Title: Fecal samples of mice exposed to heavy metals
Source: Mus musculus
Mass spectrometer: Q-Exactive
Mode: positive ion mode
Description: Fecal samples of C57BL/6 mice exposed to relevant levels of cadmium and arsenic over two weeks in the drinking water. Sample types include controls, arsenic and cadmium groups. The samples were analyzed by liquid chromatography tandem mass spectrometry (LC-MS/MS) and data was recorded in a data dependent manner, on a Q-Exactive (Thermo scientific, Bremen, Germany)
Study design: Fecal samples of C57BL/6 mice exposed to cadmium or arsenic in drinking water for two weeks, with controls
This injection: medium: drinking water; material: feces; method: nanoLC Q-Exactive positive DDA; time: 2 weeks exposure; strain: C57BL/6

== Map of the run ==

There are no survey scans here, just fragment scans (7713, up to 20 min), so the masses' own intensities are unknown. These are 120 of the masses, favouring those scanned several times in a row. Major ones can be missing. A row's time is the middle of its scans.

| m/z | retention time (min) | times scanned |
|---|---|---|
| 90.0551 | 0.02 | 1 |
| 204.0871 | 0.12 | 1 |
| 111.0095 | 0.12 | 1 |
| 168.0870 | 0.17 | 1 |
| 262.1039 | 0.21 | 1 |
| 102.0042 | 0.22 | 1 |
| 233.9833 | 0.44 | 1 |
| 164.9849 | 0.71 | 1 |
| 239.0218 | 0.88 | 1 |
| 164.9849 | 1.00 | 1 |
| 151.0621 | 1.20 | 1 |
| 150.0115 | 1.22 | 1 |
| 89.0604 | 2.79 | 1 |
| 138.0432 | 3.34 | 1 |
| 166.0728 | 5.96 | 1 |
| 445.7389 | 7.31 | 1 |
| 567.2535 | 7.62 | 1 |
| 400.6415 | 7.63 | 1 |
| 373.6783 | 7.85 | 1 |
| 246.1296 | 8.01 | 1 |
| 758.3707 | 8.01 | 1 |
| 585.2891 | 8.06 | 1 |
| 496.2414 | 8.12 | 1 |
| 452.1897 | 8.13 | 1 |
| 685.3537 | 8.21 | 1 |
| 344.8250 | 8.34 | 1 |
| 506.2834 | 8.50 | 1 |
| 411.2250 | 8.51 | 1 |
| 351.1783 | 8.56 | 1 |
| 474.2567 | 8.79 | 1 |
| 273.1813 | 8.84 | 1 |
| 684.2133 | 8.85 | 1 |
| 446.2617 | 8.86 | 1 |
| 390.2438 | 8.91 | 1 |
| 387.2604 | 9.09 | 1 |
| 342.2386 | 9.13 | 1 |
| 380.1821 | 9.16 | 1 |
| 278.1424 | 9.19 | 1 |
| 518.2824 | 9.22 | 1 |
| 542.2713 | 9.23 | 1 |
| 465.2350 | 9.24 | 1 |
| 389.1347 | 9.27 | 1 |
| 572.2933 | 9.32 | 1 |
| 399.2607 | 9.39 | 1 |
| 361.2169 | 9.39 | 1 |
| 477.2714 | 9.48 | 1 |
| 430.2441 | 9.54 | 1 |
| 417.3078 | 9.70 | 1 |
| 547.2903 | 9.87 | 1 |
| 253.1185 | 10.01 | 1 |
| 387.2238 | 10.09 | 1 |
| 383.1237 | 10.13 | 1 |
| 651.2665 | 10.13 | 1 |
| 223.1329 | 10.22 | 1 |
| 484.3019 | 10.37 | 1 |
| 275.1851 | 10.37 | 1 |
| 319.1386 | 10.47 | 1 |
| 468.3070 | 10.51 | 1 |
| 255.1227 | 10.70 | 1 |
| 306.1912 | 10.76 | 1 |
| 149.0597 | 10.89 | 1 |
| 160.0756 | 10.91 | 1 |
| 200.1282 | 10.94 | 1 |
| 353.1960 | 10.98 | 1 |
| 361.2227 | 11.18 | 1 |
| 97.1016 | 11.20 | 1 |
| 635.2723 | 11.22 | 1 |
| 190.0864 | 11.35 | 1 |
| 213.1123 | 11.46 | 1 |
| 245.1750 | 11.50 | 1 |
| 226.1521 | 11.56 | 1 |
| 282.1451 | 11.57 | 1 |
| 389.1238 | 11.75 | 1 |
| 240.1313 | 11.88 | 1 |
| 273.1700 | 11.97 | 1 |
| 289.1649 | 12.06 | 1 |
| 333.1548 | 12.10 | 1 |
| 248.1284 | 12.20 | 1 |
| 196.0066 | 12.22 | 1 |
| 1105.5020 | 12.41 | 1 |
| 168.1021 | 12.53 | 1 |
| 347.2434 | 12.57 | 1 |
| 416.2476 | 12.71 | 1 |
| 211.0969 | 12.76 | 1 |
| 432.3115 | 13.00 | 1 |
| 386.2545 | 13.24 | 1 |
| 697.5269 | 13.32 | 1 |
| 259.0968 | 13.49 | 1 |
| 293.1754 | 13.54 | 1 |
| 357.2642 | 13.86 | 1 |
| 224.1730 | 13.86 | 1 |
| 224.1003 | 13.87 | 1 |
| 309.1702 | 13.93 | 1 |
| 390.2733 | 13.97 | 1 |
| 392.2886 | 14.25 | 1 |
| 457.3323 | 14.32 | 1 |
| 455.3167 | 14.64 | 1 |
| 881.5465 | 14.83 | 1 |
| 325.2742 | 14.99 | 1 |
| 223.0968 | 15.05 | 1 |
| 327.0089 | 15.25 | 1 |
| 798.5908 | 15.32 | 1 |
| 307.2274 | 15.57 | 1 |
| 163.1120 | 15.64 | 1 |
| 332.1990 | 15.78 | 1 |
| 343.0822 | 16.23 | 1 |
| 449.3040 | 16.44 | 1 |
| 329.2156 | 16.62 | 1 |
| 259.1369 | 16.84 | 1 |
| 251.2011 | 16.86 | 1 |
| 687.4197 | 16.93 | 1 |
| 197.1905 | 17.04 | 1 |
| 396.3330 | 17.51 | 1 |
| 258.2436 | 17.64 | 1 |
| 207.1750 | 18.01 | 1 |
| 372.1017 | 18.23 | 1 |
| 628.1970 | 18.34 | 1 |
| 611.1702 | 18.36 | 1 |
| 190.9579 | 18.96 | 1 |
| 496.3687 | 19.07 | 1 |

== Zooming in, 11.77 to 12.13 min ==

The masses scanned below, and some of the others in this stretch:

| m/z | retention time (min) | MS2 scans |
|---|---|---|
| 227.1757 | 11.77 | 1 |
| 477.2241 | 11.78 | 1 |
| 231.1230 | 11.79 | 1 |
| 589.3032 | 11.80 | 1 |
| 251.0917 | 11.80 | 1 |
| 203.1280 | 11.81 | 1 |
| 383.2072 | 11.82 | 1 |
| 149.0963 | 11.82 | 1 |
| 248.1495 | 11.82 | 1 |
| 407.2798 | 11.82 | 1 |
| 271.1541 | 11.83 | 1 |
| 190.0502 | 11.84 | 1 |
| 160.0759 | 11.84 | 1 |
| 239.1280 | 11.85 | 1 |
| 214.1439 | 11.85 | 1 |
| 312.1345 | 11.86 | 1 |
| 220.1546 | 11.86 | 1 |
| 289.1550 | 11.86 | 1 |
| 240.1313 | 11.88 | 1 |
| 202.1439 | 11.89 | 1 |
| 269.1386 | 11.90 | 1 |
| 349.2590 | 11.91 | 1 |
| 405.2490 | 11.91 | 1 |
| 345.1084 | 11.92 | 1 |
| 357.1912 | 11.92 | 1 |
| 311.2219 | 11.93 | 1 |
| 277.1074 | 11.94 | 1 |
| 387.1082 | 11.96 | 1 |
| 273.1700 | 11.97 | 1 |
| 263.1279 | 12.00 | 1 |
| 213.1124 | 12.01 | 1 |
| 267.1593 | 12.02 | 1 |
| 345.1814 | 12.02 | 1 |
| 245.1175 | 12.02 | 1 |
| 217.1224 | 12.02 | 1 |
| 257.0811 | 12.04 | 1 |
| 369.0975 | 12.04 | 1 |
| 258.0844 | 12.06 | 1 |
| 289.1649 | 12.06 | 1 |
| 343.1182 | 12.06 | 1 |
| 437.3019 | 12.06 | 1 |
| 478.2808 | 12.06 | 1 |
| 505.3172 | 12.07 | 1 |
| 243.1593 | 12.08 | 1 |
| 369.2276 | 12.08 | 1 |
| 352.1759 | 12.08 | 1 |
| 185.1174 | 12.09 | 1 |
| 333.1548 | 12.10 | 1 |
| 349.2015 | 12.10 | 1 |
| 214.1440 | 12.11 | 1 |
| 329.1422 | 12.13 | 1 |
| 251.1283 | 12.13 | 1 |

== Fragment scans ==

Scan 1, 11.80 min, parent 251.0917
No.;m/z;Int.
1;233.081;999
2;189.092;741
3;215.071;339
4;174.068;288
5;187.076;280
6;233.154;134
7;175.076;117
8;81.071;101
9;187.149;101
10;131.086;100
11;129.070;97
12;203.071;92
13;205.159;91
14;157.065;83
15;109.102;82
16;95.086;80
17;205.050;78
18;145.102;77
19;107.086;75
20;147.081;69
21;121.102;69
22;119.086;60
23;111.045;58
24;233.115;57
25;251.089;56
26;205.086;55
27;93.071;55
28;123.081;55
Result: Ion C13H15O5+, likely [M+H]+ of C13H14O5; structure open.

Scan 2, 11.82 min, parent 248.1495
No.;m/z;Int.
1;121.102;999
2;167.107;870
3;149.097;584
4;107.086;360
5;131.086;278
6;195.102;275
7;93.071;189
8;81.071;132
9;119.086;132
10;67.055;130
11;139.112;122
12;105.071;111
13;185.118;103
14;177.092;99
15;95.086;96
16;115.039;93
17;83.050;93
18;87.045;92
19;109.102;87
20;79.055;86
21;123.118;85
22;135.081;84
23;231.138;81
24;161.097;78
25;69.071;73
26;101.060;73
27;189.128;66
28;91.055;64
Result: Ion C11H22NO5+, likely [M+NH4]+ of C11H18O5; structure open.

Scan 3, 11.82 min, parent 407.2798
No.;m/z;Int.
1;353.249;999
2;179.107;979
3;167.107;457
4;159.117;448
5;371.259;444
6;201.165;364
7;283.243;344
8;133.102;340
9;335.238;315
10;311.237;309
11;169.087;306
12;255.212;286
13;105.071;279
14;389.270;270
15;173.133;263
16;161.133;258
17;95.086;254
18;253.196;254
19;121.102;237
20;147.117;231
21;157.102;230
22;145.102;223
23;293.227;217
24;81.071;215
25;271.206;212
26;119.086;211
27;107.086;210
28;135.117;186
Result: Fragment formulas: 353.249 C24H33O2+, 179.107 C11H15O2+, 167.107 C10H15O2+. Ion C24H39O5+, likely [M+H]+ of C24H38O5; structure open.

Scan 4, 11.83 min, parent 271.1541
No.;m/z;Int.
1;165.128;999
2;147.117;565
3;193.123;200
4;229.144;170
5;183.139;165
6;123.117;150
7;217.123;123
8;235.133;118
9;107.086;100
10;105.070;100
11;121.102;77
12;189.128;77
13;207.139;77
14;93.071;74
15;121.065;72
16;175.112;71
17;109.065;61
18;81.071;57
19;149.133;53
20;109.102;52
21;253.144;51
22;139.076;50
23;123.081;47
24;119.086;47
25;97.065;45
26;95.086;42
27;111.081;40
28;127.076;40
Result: Fragments: 229.144 C12H21O4+, 193.123 C12H17O2+, 165.128 C11H17O+, 147.117 C11H15+. Ion C14H23O5+, likely [M+H]+ of C14H22O5; structure open.

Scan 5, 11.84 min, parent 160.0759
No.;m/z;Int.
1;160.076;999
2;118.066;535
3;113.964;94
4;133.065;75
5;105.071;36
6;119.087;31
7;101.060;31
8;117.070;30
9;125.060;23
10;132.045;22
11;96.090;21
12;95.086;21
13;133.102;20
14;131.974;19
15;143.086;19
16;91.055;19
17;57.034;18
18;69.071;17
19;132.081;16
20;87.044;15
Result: Peaks explained: 133.065 C9H9O+, 118.066 C8H8N+, 105.071 C8H9+. Ion C10H10NO+, likely [M+H]+ of C10H9NO; structure open.

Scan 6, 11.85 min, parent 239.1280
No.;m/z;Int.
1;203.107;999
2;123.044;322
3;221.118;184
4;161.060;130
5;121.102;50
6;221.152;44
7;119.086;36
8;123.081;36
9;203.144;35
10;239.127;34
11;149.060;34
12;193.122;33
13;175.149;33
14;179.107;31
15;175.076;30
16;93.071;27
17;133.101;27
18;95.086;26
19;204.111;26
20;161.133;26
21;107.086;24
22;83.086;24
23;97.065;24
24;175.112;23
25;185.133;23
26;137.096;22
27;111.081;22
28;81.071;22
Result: Ion C13H19O4+, likely [M+H]+ of C13H18O4; structure open.

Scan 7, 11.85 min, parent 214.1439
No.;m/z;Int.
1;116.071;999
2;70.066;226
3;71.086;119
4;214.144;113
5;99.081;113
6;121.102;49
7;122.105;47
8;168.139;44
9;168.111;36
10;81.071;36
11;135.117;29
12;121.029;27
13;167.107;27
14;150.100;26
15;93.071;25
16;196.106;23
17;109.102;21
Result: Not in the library, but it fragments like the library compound (CCCCCCCCCCCC(=O)N1CCCC1C(=O)O) offset by -84.0939 = -C6H12. That gives C11H19NO3 ([M+H]+). The scaffold is a hypothesis.

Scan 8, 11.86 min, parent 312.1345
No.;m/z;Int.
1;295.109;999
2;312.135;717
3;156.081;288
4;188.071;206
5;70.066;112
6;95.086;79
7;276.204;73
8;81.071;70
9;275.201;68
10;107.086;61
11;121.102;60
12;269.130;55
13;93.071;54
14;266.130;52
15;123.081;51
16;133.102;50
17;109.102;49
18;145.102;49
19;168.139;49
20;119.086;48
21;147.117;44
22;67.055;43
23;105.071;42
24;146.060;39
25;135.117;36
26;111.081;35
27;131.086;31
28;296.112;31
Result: Ion C17H18N3O3+, likely [M+H]+ of C17H17N3O3; structure open.

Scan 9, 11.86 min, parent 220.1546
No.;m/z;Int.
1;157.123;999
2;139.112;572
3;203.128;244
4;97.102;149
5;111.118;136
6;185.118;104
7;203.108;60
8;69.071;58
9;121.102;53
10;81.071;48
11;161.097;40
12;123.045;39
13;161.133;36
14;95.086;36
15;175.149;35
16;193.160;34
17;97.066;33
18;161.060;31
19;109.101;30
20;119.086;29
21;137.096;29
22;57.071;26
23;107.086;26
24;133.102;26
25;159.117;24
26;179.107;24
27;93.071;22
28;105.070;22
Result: Ion C10H22NO4+, likely [M+NH4]+ of C10H18O4; structure open.

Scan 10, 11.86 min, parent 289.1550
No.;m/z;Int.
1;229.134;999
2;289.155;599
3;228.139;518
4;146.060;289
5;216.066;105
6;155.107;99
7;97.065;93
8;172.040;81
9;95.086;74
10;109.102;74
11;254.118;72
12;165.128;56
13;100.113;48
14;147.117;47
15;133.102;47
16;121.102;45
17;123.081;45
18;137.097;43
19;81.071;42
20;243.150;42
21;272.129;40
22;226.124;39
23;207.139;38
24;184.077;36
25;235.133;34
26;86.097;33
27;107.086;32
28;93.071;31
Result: Assigned ions: 229.134 C14H17N2O+, 228.139 C15H18NO+, 146.060 C9H8NO+. Ion C16H21N2O3+, likely [M+H]+ of C16H20N2O3; structure open.

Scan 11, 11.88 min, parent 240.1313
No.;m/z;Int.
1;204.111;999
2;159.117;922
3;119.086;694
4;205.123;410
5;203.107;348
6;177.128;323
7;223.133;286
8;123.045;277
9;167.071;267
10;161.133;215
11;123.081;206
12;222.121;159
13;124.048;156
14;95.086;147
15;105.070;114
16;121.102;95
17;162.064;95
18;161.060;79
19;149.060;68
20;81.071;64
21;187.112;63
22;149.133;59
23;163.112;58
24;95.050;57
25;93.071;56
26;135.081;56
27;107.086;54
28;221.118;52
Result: Losses from the precursor: H2O to 222.121, 2 H2O to 204.111. Ion C13H19O4+, likely [M+H]+ of C13H18O4; structure open. What was isolated is the M+1 isotope of that ion.

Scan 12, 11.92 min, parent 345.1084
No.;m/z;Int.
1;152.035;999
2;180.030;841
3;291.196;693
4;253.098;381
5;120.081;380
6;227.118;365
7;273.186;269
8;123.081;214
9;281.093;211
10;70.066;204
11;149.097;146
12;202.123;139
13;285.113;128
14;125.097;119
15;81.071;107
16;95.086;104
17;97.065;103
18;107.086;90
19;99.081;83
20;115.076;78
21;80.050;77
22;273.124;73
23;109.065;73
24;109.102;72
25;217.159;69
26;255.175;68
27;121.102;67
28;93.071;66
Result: Ion C17H17N2O6+, likely [M+H]+ of C17H16N2O6; structure open.

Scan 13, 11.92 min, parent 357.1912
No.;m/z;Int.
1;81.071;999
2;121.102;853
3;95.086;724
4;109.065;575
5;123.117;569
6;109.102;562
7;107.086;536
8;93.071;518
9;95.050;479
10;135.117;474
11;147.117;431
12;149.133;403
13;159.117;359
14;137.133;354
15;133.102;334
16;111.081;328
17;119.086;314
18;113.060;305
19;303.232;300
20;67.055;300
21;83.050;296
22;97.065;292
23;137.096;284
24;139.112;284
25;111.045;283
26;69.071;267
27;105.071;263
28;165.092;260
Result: Level 4: C18H28O7 | [M+H]+.

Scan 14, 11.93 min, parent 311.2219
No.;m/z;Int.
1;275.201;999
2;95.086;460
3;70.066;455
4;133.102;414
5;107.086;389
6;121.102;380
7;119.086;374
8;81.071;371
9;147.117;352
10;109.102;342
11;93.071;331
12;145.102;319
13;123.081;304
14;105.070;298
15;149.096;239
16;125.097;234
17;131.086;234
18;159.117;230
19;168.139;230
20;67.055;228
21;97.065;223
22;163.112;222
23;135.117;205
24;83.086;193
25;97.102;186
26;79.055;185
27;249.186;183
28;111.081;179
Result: Losses: H4O2 (two waters) to 275.201. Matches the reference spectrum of FA 18:2;O3: C18H32O5, ion [M+H-H2O]+.

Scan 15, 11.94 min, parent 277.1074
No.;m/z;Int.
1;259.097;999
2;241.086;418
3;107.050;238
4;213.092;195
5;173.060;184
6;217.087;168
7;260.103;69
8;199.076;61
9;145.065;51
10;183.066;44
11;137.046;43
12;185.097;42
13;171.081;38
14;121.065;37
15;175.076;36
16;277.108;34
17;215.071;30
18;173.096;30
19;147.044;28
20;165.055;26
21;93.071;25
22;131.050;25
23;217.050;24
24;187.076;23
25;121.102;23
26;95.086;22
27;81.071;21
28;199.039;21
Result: Ion C15H17O5+, likely [M+H]+ of C15H16O5; structure open.

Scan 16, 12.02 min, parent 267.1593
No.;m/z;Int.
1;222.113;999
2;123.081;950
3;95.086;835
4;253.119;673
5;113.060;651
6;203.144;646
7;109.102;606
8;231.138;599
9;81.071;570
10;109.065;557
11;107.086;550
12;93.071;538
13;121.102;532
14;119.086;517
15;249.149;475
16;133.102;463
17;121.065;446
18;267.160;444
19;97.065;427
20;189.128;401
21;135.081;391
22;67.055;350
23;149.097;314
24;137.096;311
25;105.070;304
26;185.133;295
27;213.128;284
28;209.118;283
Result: Losses from the precursor: H2O to 249.149, 2 H2O to 231.138, CH2O2 + H2O to 203.144, C6H10O4 to 121.102. Composition C15H23O4+; not identified further.
Possible structures (probability): Dihydroartemisinin, CC1CCC2C(C)C(O)OC3OC4(C)CCC1C32OO4 as [M+H-H2O]+, p=0.08 | CC1=COC2OC3(C)CCC4C(C)CCC1C24OO3 as [M+H]+, p=0.05 | Deoxyartemisinin, CC1CCC2C(C)C(=O)OC3OC4(C)CCC1C32O4 as [M+H]+, p=0.04 | other, p=0.83

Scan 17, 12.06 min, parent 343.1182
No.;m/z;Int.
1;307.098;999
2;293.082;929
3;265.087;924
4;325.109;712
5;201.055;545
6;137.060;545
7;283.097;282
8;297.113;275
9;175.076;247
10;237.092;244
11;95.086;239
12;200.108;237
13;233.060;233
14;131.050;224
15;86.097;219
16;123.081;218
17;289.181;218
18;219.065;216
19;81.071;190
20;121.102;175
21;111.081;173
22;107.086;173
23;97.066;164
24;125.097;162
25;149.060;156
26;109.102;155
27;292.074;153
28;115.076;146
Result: Fragments: 325.109 C19H17O5+, 307.098 C19H15O4+, 293.082 C18H13O4+, 265.087 C17H13O3+, 201.055 C12H9O3+, 137.060 C8H9O2+. Formula only (level 4): ion C19H19O6+; adduct uncertain.

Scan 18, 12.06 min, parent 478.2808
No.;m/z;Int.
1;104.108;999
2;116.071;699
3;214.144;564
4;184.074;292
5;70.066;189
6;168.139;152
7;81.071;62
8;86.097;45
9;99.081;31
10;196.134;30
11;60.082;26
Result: Tentative composition C26H40NO7+.

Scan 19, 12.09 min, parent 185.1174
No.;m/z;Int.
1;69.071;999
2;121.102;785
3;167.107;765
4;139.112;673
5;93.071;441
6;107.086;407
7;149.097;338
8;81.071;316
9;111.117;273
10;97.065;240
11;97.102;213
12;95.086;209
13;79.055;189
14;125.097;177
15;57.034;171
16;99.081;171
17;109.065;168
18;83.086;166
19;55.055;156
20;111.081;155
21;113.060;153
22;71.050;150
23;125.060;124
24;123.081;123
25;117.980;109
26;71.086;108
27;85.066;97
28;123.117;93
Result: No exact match. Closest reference: 10-Hydroxydecanoic acid, O=C(O)CCCCCCCCCO ([M+H-H2O]+ 171.1380), shifted by +13.9793 (+O -H2). Ion formula C10H17O3+. The scaffold is a hypothesis.

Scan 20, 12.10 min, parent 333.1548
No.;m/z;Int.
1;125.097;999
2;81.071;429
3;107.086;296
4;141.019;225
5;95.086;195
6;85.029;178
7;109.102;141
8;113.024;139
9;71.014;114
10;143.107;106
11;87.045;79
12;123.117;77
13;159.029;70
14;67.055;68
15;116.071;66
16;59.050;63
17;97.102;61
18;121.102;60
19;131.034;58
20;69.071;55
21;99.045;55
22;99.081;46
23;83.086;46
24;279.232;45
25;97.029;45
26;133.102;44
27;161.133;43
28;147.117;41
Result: Tentative composition C15H25O8+.

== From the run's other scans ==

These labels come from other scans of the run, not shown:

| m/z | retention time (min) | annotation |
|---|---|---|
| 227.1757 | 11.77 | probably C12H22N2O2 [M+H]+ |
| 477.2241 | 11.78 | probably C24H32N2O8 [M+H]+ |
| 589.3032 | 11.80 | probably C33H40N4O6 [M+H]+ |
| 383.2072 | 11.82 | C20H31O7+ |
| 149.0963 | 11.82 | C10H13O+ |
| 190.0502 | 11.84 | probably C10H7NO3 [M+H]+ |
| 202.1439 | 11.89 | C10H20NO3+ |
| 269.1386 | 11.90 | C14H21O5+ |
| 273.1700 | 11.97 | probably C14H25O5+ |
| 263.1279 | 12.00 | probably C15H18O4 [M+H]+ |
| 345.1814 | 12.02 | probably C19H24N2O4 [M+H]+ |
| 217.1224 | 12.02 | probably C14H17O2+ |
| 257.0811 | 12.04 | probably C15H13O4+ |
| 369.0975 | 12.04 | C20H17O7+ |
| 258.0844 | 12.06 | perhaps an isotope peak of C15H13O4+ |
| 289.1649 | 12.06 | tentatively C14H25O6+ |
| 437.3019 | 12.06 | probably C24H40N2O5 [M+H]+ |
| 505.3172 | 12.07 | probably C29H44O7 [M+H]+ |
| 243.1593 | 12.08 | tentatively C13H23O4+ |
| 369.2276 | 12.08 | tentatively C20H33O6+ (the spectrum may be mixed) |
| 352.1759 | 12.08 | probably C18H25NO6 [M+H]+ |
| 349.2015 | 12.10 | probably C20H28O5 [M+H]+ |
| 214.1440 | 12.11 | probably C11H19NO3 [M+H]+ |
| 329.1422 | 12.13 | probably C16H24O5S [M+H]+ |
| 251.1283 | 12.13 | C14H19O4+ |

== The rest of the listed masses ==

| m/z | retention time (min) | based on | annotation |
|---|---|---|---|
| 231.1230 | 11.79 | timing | probably [M+H]+ of the molecule that gives 248.1495 (C11H18O5) |
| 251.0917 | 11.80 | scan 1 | probably C13H14O5 [M+H]+ |
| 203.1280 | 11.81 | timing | probably [M+H]+ of the molecule that gives 220.1546 (C10H18O4) |
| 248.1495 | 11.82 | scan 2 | probably C11H18O5 [M+NH4]+ |
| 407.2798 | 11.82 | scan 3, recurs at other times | probably C24H38O5 [M+H]+ (perhaps background, or a peak's tail) |
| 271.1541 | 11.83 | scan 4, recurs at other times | probably C14H22O5 [M+H]+ (perhaps background, or a peak's tail) |
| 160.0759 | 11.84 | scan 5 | probably C10H9NO [M+H]+ |
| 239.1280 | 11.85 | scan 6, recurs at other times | probably C13H18O4 [M+H]+ (perhaps background, or a peak's tail) |
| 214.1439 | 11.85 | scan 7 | probably C11H19NO3 [M+H]+ |
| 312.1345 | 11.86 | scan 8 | probably C17H17N3O3 [M+H]+ |
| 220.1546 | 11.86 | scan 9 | probably C10H18O4 [M+NH4]+ |
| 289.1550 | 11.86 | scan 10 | probably C16H20N2O3 [M+H]+ |
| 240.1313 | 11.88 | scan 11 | perhaps an isotope peak of C13H19O4+ |
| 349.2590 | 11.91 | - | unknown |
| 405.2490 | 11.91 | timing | probably [2M+H]+ of the molecule that gives 220.1546 (C10H18O4) |
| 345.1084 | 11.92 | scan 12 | probably C17H16N2O6 [M+H]+ |
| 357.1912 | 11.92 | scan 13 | probably C18H28O7 [M+H]+ |
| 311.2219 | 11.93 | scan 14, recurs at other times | putatively FA 18:2;O3, C18H32O5 [M+H-H2O]+ (perhaps background, or a peak's tail) |
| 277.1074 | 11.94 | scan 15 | probably C15H16O5 [M+H]+ |
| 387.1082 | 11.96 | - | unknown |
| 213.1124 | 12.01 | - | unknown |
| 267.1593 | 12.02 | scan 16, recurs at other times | C15H23O4+ (perhaps background, or a peak's tail) |
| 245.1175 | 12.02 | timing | probably [M+H-H2O]+ of the molecule that gives 263.1279 (C15H18O4) |
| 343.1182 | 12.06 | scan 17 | C19H19O6+ |
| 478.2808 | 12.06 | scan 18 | tentatively C26H40NO7+ |
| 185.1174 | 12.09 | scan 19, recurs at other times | C10H17O3+ (perhaps background, or a peak's tail) |
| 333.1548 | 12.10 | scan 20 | tentatively C15H25O8+ |

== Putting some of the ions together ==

- At 11.82 min, 2 masses probably come from one molecule, C11H18O5: 248.1495 [M+NH4]+ and 231.1230 [M+H]+.
- At 11.86 min, 3 masses probably come from one molecule, C10H18O4: 220.1546 [M+NH4]+, 203.1280 [M+H]+ and 405.2490 [2M+H]+.
- At 12.00 min, 2 masses probably come from one molecule, C15H18O4: 263.1279 [M+H]+ and 245.1175 [M+H-H2O]+.